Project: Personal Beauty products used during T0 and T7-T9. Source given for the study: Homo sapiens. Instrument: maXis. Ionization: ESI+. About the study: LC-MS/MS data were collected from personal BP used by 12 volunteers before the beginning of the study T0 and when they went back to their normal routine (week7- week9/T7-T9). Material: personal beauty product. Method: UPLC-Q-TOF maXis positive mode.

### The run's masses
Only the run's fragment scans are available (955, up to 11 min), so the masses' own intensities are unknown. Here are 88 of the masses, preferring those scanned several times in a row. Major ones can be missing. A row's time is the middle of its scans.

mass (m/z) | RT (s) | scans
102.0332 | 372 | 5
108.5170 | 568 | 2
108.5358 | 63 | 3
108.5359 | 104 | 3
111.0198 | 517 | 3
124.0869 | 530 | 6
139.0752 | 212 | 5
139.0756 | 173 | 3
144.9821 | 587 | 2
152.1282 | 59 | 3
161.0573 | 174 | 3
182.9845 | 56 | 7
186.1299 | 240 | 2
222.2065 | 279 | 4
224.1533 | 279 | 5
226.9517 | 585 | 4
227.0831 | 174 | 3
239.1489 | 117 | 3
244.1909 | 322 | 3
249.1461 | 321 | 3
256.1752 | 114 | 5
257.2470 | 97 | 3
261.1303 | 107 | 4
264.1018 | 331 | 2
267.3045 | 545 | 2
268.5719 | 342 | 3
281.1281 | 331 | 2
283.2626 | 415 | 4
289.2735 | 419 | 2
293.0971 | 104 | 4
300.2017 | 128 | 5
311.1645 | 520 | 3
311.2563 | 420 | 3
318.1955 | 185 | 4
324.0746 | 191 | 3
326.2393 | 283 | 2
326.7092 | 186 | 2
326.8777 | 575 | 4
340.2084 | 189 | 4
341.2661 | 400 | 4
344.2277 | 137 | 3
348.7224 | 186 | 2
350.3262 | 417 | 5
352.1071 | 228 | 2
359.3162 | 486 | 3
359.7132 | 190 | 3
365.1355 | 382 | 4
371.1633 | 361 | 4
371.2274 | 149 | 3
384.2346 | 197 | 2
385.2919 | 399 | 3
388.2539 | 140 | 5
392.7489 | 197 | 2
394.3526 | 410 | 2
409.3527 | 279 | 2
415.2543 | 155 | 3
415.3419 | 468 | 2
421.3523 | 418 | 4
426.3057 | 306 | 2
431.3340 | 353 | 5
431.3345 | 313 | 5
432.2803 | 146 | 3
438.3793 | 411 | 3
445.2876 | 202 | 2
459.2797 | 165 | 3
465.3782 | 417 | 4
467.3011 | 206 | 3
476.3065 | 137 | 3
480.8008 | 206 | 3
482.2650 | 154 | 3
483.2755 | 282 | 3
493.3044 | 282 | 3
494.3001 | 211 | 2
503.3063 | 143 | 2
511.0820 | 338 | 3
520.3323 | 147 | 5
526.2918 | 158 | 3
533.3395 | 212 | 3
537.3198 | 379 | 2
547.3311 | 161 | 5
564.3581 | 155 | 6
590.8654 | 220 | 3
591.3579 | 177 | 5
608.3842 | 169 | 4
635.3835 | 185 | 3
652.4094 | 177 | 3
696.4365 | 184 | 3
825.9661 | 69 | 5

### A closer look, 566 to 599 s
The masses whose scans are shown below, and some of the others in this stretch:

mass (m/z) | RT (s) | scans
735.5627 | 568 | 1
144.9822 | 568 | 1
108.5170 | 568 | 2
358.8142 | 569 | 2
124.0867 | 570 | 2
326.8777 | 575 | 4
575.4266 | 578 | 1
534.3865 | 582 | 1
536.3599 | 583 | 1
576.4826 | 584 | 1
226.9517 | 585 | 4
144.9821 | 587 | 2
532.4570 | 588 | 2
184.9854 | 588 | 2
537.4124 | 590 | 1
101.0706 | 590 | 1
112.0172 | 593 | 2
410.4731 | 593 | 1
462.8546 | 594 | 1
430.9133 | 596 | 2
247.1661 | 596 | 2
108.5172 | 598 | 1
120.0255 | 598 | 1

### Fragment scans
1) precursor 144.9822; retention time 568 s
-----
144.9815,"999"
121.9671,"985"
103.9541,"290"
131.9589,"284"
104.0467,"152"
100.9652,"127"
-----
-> Reads as inorganic or metal-containing ion. (p = 0.80)

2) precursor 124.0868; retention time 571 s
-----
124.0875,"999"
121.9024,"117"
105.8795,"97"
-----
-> The ion is C6H10N3+. A better scan would help confirm this.

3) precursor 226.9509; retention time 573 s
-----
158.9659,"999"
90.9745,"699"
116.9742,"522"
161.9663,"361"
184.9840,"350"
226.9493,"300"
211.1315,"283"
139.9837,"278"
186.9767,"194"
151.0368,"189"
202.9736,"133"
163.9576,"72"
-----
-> Reads as salt cluster ion. (p = 0.80)

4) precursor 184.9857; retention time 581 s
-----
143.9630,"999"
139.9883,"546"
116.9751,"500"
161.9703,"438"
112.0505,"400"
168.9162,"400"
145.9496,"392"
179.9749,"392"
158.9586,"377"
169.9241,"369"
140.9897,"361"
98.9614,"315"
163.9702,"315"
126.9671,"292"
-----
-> Reads as inorganic or metal-containing ion. A better scan would help confirm this. (p = 0.78)

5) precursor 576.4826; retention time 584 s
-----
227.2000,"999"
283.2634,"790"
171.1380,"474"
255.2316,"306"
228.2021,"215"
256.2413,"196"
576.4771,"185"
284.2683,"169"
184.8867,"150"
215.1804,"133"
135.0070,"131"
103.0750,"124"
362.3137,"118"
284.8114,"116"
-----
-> Ranked ion formulas (unconfirmed): C32H66NO7+, score 0.71; C39H62NO2+, score 0.10. The first would be C32H62O7 as [M+NH4]+. Under C32H66NO7+: peaks explained: 283.2634 C18H35O2+, 255.2316 C16H31O2+, 227.2000 C14H27O2+, 215.1804 C16H23+, 171.1380 C10H19O2+, 103.0750 C5H11O2+. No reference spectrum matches.

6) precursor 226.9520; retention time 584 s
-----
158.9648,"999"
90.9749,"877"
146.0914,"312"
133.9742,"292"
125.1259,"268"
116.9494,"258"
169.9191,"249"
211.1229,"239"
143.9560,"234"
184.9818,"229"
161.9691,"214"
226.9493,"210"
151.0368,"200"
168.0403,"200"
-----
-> Reads as salt cluster ion. A better scan would help confirm this. (p = 0.77)

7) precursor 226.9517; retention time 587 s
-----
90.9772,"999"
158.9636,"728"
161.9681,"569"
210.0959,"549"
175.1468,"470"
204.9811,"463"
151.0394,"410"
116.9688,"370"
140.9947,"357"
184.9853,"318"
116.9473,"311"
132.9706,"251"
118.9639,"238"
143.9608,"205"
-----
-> Reads as salt cluster ion. A better scan would help confirm this. (p = 0.78)

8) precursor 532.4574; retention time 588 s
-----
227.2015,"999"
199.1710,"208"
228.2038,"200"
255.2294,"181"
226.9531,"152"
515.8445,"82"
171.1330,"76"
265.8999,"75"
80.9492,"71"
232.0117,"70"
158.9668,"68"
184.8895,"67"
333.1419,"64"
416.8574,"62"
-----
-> Best ion formula, uncertain: C30H62NO6+. (p = 0.59).
Peaks: 227.2015: C14H27O2+; 255.2294: C16H31O2+

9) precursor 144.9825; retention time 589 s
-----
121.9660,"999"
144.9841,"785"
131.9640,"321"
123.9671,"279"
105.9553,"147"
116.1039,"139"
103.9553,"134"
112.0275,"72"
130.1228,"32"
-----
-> Reads as inorganic or metal-containing ion. (p = 0.80)

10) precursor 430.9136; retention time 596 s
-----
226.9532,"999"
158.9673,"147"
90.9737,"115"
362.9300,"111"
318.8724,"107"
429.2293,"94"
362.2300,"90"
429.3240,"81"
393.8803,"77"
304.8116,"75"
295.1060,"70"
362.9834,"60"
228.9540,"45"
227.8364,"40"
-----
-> Reads as salt cluster ion. (p = 0.80)

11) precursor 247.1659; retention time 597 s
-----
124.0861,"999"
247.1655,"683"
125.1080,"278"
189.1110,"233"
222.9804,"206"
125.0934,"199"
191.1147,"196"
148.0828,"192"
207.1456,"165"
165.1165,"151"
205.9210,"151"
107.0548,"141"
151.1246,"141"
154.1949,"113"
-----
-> Best ion formula, uncertain: C12H19N6+. A better scan would help confirm this. (p = 0.90).
Peaks: 124.0861: C6H10N3+; 125.1080: C7H13N2+; 247.1655: C12H19N6+ (precursor)

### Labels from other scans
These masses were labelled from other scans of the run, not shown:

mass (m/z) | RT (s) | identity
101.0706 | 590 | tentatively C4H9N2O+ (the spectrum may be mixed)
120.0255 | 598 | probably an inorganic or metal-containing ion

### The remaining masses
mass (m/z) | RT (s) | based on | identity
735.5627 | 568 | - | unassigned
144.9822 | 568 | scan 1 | probably an inorganic or metal-containing ion
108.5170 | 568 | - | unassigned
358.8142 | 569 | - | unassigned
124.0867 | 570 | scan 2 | probably C6H10N3+
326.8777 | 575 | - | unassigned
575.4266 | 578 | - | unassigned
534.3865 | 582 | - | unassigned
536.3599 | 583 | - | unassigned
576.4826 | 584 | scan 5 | unassigned
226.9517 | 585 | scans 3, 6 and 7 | probably a salt cluster ion
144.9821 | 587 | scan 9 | probably an inorganic or metal-containing ion
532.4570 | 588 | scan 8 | tentatively C30H62NO6+
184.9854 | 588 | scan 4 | probably an inorganic or metal-containing ion
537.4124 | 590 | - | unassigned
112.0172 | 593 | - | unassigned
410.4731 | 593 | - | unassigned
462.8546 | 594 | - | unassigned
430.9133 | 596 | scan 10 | probably a salt cluster ion
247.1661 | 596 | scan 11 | tentatively C12H19N6+
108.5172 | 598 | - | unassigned